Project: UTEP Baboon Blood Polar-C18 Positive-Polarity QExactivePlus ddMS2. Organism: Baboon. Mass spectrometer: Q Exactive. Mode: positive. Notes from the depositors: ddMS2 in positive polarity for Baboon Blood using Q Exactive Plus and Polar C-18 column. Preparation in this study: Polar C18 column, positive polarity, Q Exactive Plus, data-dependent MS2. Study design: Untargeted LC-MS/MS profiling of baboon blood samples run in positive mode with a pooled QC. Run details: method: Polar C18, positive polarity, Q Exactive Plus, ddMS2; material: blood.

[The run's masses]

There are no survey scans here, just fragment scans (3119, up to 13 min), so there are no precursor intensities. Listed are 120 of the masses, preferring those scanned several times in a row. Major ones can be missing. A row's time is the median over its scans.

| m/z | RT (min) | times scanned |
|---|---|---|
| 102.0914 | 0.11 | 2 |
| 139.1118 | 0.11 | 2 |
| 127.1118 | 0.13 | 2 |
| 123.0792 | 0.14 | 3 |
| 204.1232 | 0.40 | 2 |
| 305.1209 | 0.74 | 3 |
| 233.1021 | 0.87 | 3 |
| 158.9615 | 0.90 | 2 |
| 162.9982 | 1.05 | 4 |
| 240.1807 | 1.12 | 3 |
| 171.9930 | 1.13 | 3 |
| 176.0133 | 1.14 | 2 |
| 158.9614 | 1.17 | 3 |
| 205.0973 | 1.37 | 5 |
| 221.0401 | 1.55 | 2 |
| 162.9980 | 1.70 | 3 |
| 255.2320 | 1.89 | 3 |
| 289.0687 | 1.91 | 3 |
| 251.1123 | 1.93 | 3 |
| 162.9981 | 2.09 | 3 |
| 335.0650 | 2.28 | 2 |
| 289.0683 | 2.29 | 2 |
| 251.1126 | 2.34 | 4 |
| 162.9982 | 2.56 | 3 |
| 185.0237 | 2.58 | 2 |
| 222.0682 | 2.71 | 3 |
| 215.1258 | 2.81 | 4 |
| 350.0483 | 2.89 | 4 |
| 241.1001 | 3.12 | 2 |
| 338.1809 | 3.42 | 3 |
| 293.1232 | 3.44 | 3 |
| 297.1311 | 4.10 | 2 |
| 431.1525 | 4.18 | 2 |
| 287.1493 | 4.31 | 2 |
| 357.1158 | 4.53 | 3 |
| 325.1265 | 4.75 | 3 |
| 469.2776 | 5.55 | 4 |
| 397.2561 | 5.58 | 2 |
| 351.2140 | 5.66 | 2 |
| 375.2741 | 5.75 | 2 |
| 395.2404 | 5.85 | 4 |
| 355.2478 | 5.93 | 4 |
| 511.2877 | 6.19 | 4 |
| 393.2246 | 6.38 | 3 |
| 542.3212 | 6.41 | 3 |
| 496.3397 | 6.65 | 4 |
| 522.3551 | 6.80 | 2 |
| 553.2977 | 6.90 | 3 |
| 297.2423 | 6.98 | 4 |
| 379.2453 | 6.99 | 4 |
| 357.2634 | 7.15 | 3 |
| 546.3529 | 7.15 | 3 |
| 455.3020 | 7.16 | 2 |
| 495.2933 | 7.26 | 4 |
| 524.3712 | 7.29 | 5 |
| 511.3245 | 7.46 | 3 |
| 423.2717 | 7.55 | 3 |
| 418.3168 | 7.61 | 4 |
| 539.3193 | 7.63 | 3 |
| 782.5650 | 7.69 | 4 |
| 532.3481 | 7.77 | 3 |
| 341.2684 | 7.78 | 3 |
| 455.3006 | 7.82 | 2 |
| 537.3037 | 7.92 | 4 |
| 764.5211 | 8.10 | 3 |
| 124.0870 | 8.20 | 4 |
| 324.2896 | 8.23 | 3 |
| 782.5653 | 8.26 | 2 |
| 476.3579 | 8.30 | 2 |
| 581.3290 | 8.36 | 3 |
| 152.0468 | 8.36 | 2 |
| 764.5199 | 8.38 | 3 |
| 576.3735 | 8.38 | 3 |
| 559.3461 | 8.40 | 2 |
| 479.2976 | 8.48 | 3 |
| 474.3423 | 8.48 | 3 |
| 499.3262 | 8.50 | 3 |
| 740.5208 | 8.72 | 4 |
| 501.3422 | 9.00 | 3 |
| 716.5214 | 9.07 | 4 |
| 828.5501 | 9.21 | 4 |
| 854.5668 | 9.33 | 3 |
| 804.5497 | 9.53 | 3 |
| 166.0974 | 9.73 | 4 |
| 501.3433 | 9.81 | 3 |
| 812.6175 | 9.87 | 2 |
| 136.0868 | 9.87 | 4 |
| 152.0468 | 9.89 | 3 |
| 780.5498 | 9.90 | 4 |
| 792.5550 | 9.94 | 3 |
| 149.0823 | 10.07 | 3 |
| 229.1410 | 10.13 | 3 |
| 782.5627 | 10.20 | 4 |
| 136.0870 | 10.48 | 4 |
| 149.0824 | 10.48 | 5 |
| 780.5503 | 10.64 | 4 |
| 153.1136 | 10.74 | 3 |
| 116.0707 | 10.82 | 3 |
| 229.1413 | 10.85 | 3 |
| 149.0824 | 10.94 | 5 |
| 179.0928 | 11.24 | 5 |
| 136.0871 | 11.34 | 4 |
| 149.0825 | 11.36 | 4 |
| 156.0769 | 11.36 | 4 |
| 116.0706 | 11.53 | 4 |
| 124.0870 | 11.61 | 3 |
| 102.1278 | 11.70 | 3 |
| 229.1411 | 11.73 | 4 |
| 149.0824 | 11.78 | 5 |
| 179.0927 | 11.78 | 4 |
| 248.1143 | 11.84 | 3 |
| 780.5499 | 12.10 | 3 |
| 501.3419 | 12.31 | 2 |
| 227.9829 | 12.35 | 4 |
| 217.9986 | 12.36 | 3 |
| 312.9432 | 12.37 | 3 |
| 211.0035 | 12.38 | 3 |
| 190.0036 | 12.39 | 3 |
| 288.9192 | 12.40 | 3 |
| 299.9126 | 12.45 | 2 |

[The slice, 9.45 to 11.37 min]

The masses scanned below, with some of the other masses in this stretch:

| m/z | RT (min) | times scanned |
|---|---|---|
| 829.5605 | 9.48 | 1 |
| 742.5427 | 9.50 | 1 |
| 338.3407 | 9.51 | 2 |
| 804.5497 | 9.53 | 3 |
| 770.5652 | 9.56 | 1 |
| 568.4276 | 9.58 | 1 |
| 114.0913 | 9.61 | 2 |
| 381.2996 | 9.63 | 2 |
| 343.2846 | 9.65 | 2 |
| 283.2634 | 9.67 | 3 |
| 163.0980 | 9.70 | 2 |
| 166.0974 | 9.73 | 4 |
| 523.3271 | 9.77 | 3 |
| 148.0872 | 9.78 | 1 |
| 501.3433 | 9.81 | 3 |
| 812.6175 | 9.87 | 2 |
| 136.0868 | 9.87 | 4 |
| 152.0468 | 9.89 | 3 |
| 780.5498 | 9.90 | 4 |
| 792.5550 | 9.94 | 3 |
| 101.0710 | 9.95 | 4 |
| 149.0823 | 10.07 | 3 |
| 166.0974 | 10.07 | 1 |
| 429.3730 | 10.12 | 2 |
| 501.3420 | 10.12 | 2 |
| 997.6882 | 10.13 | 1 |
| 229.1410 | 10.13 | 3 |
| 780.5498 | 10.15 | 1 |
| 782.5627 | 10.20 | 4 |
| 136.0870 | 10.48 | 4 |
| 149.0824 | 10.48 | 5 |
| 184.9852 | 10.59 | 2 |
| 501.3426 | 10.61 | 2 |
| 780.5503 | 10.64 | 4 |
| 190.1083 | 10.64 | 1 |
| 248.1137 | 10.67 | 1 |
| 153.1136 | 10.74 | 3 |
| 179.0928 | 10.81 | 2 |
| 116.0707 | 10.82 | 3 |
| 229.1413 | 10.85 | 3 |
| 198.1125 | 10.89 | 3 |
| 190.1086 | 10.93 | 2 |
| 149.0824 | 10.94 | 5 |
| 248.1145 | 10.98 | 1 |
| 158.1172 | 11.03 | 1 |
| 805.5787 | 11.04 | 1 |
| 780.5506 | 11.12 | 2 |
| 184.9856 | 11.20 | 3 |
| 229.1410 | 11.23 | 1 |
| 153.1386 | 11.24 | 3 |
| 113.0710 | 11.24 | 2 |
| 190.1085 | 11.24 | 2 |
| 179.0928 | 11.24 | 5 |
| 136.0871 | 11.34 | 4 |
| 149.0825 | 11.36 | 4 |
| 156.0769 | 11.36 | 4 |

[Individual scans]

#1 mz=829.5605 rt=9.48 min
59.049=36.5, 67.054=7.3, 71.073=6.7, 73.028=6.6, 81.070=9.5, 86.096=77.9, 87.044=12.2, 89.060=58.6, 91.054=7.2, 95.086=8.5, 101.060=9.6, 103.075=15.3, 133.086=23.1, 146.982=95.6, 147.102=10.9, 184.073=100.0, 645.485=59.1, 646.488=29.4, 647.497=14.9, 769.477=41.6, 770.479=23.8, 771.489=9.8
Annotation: Low-mass fragments fit 147.102 C7H15O3+, 133.086 C6H13O3+, 103.075 C5H11O2+, 101.060 C5H9O2+, 95.086 C7H11+, 91.054 C7H7+, 89.060 C4H9O2+, 87.044 C4H7O2+, 86.096 C5H12N+, 81.070 C6H9+, 73.028 C3H5O2+, 67.054 C5H7+, 59.049 C3H7O+.

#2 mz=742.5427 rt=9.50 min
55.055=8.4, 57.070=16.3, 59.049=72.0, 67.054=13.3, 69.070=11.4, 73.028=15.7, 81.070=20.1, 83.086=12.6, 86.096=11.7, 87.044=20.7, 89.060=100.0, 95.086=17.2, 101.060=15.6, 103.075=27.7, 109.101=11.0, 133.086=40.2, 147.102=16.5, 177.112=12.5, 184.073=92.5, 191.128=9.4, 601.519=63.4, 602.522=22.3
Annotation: Low-mass fragments fit 147.102 C7H15O3+, 133.086 C6H13O3+, 109.101 C8H13+, 103.075 C5H11O2+, 101.060 C5H9O2+, 95.086 C7H11+, 89.060 C4H9O2+, 87.044 C4H7O2+, 86.096 C5H12N+, 83.086 C6H11+, 81.070 C6H9+, 73.028 C3H5O2+, 69.070 C5H9+, 67.054 C5H7+, 59.049 C3H7O+, 57.070 C4H9+, 55.055 C4H7+. Ranked ion formulas (unconfirmed): C39H77NNaO10+, score 0.21.

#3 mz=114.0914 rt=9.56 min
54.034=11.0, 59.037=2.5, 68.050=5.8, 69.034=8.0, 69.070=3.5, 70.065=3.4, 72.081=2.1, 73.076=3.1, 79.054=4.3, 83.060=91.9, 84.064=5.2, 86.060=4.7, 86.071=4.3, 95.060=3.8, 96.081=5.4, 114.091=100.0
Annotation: Ion formula C6H12NO+; adduct and structure open.

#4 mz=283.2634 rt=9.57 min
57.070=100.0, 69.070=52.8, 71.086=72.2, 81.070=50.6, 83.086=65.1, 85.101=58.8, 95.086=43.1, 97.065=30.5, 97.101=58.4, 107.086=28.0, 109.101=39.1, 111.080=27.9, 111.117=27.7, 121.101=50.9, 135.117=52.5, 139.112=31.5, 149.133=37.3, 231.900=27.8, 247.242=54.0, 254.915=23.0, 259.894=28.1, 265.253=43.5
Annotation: Ion formula C18H35O2+; adduct and structure open.
Peaks:
  57.070: C4H9+
  69.070: C5H9+
  71.086: C5H11+
  81.070: C6H9+
  83.086: C6H11+
  85.101: C6H13+ loss of C12H22O2
  95.086: C7H11+ loss of C11H24O2
  97.065: C6H9O+ loss of C12H26O
  97.101: C7H13+ loss of C11H22O2
  107.086: C8H11+
  109.101: C8H13+ loss of C10H22O2
  111.080: C7H11O+ loss of C11H24O
  111.117: C8H15+ loss of C10H20O2
  121.101: C9H13+
  135.117: C10H15+
  139.112: C9H15O+ loss of C9H20O
  149.133: C11H17+
  247.242: C18H31+ loss of 2 H2O
  265.253: C18H33O+ loss of H2O

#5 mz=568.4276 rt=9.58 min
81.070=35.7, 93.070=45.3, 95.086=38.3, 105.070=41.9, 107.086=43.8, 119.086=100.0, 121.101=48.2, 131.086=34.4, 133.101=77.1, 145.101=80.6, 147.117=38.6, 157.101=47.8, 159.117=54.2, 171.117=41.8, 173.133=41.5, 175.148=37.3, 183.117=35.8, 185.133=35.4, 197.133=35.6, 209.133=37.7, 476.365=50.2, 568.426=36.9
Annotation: Low-mass fragments fit 173.133 C13H17+, 171.117 C13H15+, 159.117 C12H15+, 157.101 C12H13+, 147.117 C11H15+, 145.101 C11H13+, 133.101 C10H13+, 131.086 C10H11+, 121.101 C9H13+, 119.086 C9H11+, 107.086 C8H11+, 105.070 C8H9+, 95.086 C7H11+, 93.070 C7H9+, 81.070 C6H9+. Ranked ion formulas (unconfirmed): C36H59NO2P+, score 0.17.

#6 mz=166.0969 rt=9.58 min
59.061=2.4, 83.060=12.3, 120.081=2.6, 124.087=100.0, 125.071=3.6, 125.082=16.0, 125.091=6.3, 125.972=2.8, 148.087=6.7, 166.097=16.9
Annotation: Likely formula C8H11N3O ([M+H]+, ion C8H12N3O+).
Structure candidates for C8H11N3O [M+H]+, most likely first:
  0.09 N-(2,5-dimethylpyrimidin-4-yl)acetamide, CC(=O)Nc1nc(C)ncc1C (in silico)
  0.04 CC(=O)Nc1cnc(C)nc1C (in silico)
  0.04 CC(=O)Nc1nc(C)cnc1C (in silico)
  0.83 something else
Peaks:
  83.060: C4H7N2+ loss of C4H5NO
  124.087: C6H10N3+ loss of C2H2O
  148.087: C8H10N3+ loss of H2O
  166.097: C8H12N3O+ (precursor)

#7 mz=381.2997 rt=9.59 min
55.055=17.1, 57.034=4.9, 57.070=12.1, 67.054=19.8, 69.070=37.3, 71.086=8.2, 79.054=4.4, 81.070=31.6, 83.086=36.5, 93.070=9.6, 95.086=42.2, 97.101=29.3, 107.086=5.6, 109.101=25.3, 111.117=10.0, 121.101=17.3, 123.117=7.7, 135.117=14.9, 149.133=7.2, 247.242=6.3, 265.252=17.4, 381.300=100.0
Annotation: Ion formula C23H41O4+; adduct and structure open.
Peaks:
  55.055: C4H7+
  57.034: C3H5O+
  57.070: C4H9+
  67.054: C5H7+
  69.070: C5H9+
  71.086: C5H11+
  79.054: C6H7+
  81.070: C6H9+
  83.086: C6H11+
  93.070: C7H9+
  95.086: C7H11+
  97.101: C7H13+
  107.086: C8H11+
  109.101: C8H13+
  111.117: C8H15+
  121.101: C9H13+
  123.117: C9H15+
  135.117: C10H15+
  149.133: C11H17+
  247.242: C18H31+ loss of C5H10O4
  265.252: C18H33O+ loss of C5H8O3
  381.300: C23H41O4+ (precursor)

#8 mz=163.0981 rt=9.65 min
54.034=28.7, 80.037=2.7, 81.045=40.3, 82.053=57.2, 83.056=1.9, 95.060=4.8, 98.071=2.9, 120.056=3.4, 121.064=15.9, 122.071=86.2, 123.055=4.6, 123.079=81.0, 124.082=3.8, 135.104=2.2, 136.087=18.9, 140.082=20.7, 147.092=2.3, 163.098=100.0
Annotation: Ion formula C8H11N4+; adduct and structure open.
Peaks:
  54.034: C3H4N+ loss of C5H7N3
  81.045: C4H5N2+ loss of C4H6N2
  95.060: C5H7N2+ loss of C3H4N2
  121.064: C6H7N3+•
  122.071: C6H8N3+ loss of C2H3N
  123.079: C6H9N3+•
  136.087: C7H10N3+ loss of HCN
  163.098: C8H11N4+ (precursor)

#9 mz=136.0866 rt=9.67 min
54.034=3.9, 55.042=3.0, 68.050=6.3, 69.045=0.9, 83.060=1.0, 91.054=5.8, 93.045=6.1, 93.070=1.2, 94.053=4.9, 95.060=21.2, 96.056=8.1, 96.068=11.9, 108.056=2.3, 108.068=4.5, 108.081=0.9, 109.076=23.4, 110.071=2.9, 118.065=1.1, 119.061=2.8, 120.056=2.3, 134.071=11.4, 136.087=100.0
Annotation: Ion formula C7H10N3+; adduct and structure open.
Peaks:
  54.034: C3H4N+ loss of C4H6N2
  68.050: C4H6N+ loss of C3H4N2
  69.045: C3H5N2+ loss of C4H5N
  83.060: C4H7N2+ loss of C3H3N
  93.045: C5H5N2+ loss of C2H5N
  94.053: C5H6N2+•
  95.060: C5H7N2+ loss of C2H3N
  96.056: C4H6N3+ loss of C3H4
  108.056: C5H6N3+ loss of C2H4
  108.068: C6H8N2+•
  109.076: C6H9N2+ loss of HCN
  110.071: C5H8N3+ loss of C2H2
  119.061: C7H7N2+ loss of NH3
  120.056: C6H6N3+ loss of CH4
  136.087: C7H10N3+ (precursor)

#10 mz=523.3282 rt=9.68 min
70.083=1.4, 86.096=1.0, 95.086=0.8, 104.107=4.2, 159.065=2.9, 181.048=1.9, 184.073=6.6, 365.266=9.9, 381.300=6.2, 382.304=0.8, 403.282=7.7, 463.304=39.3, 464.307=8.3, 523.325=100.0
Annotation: Low-mass fragments fit 159.065 C7H11O4+, 104.107 C5H14NO+.

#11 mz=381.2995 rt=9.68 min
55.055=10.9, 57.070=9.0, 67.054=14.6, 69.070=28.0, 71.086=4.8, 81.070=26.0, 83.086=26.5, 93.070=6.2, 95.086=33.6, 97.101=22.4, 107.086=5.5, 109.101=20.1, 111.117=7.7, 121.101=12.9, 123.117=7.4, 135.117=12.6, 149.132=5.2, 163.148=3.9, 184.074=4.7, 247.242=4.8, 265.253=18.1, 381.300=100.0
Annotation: Ion formula C23H41O4+; adduct and structure open. Class: Glycerolipids.
Peaks:
  55.055: C4H7+
  57.070: C4H9+
  67.054: C5H7+
  69.070: C5H9+
  71.086: C5H11+
  81.070: C6H9+
  83.086: C6H11+
  93.070: C7H9+
  95.086: C7H11+
  97.101: C7H13+
  107.086: C8H11+
  109.101: C8H13+
  111.117: C8H15+
  121.101: C9H13+
  123.117: C9H15+
  135.117: C10H15+
  149.132: C11H17+
  163.148: C12H19+
  247.242: C18H31+ loss of C5H10O4
  265.253: C18H33O+ loss of C5H8O3
  381.300: C23H41O4+ (precursor)

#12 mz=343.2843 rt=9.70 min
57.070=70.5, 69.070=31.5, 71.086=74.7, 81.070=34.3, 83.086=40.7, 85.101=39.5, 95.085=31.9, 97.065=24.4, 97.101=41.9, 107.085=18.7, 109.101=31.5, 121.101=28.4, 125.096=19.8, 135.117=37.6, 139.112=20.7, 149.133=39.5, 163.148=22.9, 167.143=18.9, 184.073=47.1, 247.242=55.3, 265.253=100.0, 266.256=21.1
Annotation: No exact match. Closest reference: Methyl 12-hydroxyoctadecanoate, CCCCCCC(O)CCCCCCCCCCC(=O)OC ([M+H]+ 315.2894), shifted by +27.9949 (+CO). Ion C20H39O4+, neutral C20H38O4. The formula is firmer than the structure.
Peaks:
  57.070: C4H9+
  69.070: C5H9+
  71.086: C5H11+
  81.070: C6H9+
  83.086: C6H11+
  85.101: C6H13+
  95.085: C7H11+
  97.065: C6H9O+
  97.101: C7H13+
  107.085: C8H11+
  109.101: C8H13+
  121.101: C9H13+
  125.096: C8H13O+
  135.117: C10H15+
  139.112: C9H15O+
  149.133: C11H17+
  163.148: C12H19+
  167.143: C11H19O+ loss of C9H20O3
  247.242: C18H31+
  265.253: C18H33O+ loss of C2H6O3

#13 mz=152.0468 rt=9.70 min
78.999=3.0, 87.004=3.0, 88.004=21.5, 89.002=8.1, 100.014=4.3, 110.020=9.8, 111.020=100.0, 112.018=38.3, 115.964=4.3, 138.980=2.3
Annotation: Tentative composition C6H11KNO+. Another ion of the same compound would help confirm this.
Peaks:
  111.020: C4H8KO+ loss of C2H3N

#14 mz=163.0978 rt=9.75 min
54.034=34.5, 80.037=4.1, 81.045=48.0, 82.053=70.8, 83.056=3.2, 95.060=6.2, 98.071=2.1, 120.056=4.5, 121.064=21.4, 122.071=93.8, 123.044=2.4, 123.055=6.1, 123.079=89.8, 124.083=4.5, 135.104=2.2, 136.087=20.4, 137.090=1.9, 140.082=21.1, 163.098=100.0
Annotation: Ion formula C8H11N4+; adduct and structure open.
Peaks:
  54.034: C3H4N+ loss of C5H7N3
  81.045: C4H5N2+ loss of C4H6N2
  95.060: C5H7N2+ loss of C3H4N2
  120.056: C6H6N3+ loss of C2H5N
  121.064: C6H7N3+•
  122.071: C6H8N3+ loss of C2H3N
  123.079: C6H9N3+•
  136.087: C7H10N3+ loss of HCN
  163.098: C8H11N4+ (precursor)

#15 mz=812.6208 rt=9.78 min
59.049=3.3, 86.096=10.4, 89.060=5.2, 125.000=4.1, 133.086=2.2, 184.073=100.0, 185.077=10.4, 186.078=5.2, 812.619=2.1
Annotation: Lipid PC 38:3 (C46H86NO8P, [M+H]+); chains and positions are not fixed.
Peaks:
  86.096: C5H12N+
  125.000: C2H6O4P+
  184.073: C5H15NO4P+
  812.619: C46H87NO8P+ (precursor)

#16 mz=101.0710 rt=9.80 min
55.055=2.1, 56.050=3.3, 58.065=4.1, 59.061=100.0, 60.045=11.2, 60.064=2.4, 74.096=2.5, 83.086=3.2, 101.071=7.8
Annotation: Likely formula C4H8N2O ([M+H]+, ion C4H9N2O+).
Structure candidates for C4H8N2O [M+H]+, most likely first:
  0.20 CC(=O)N(C)C=N (in silico)
  0.80 something else
Peaks:
  58.065: C3H8N+ loss of HNCO
  59.061: C2H7N2+ loss of C2H2O
  60.045: C2H6NO+ loss of C2H3N
  101.071: C4H9N2O+ (precursor)

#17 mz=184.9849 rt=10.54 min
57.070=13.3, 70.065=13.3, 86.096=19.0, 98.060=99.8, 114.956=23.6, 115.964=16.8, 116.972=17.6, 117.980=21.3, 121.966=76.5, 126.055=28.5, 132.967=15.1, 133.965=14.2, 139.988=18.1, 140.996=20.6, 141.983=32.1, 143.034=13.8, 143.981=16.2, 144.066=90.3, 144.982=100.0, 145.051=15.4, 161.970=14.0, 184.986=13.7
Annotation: Likely inorganic or metal-containing ion. This scan alone may not settle the call.

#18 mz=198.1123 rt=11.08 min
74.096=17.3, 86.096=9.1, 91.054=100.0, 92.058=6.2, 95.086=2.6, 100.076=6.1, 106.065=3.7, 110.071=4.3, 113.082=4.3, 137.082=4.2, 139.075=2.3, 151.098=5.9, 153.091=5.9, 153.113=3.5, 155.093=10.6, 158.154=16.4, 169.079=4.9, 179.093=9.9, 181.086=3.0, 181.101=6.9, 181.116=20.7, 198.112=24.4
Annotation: Ion formula C10H16NO3+; adduct and structure open.
Structure candidates for C10H12O3 [M+NH4]+, most likely first:
  0.11 Ethyl (R)-(-)-mandelate, CCOC(=O)C(O)c1ccccc1
  0.06 benzyl lactate, CC(O)C(=O)OCc1ccccc1
  0.83 something else
Peaks:
  74.096: C4H12N+ loss of C6H4O3
  86.096: C5H12N+ loss of C5H4O3
  91.054: C7H7+ loss of C3H9NO3
  100.076: C5H10NO+ loss of C5H6O2
  153.091: C9H13O2+ loss of CH3NO
  198.112: C10H16NO3+ (precursor)

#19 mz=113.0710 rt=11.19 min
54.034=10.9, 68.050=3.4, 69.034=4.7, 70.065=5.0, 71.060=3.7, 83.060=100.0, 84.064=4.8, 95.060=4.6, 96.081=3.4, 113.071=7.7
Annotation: Ion formula C5H9N2O+; adduct and structure open.
Peaks:
  54.034: C3H4N+ loss of C2H5NO
  69.034: C4H5O+ loss of CH4N2
  70.065: C4H8N+ loss of HNCO
  83.060: C4H7N2+ loss of CH2O
  95.060: C5H7N2+ loss of H2O
  113.071: C5H9N2O+ (precursor)

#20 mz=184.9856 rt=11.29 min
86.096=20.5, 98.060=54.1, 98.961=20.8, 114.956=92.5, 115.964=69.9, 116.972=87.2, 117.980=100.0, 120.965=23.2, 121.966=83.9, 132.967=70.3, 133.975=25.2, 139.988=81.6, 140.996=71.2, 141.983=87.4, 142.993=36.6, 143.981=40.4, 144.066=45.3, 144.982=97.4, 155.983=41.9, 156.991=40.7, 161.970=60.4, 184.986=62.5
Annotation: Likely inorganic or metal-containing ion.

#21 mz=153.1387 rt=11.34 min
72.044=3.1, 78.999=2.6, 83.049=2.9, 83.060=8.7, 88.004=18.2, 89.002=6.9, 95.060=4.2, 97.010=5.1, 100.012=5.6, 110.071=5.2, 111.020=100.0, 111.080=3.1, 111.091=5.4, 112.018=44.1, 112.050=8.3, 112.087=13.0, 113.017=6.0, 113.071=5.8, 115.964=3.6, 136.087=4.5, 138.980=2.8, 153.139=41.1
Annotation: Ion formula C9H17N2+; adduct and structure open. Another ion of the same compound would help confirm this. Some main peaks are unassigned, so the spectrum may be mixed.

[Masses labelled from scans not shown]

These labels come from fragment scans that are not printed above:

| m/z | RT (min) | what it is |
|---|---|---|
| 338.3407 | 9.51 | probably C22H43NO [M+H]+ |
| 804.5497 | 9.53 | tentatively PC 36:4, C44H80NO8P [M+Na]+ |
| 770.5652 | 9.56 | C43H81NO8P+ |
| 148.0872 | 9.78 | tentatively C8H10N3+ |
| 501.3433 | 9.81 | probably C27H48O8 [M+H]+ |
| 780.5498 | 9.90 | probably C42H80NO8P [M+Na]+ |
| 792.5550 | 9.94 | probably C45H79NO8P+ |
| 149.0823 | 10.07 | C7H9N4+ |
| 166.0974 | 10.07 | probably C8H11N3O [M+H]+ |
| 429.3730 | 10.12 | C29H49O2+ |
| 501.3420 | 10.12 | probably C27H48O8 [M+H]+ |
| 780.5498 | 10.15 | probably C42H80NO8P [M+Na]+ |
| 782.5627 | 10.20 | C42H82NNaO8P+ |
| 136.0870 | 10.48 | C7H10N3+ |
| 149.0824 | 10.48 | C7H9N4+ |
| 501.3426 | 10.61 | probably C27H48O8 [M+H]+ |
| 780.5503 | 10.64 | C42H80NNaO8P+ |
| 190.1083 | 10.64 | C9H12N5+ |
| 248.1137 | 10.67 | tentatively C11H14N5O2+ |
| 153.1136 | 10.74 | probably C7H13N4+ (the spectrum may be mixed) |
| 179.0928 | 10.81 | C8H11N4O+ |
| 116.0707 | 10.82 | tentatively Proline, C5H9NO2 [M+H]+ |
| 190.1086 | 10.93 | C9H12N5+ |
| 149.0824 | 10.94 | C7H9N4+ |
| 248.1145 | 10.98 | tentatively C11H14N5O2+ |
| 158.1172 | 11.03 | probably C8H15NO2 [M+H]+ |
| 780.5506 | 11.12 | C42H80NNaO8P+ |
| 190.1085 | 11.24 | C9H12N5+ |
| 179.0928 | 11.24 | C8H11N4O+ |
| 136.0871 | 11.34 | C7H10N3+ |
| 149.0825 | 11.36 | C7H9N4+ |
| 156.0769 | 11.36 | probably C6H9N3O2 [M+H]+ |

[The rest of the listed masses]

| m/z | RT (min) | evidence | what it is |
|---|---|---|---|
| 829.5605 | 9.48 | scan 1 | not assigned |
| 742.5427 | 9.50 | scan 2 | not assigned |
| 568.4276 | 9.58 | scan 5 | not assigned |
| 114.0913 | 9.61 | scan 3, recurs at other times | probably C6H12NO+ (perhaps background, or a peak's tail) |
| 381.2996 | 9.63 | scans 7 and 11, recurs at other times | C23H41O4+ (perhaps background, or a peak's tail) |
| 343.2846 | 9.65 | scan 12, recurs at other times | probably C20H38O4 [M+H]+ (perhaps background, or a peak's tail) |
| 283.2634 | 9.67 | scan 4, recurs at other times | C18H35O2+ (perhaps background, or a peak's tail) |
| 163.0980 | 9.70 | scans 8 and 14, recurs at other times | C8H11N4+ (perhaps background, or a peak's tail) |
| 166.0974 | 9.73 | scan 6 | probably C8H11N3O [M+H]+ |
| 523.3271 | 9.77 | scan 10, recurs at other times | not assigned (perhaps background, or a peak's tail) |
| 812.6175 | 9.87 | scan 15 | PC 38:3, C46H86NO8P [M+H]+ |
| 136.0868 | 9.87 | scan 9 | C7H10N3+ |
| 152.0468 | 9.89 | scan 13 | tentatively C6H11KNO+ |
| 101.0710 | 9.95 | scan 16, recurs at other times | probably C4H8N2O [M+H]+ (perhaps background, or a peak's tail) |
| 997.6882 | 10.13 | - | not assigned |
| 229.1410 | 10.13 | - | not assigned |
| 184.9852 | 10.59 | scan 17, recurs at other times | probably an inorganic or metal-containing ion (perhaps background, or a peak's tail) |
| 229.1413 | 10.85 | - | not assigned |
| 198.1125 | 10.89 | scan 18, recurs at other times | C10H16NO3+ (perhaps background, or a peak's tail) |
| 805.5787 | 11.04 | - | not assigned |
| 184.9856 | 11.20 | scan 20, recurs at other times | probably an inorganic or metal-containing ion (perhaps background, or a peak's tail) |
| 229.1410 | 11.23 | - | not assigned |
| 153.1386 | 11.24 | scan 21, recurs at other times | probably C9H17N2+ (the spectrum may be mixed) (perhaps background, or a peak's tail) |
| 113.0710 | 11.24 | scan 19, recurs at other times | C5H9N2O+ (perhaps background, or a peak's tail) |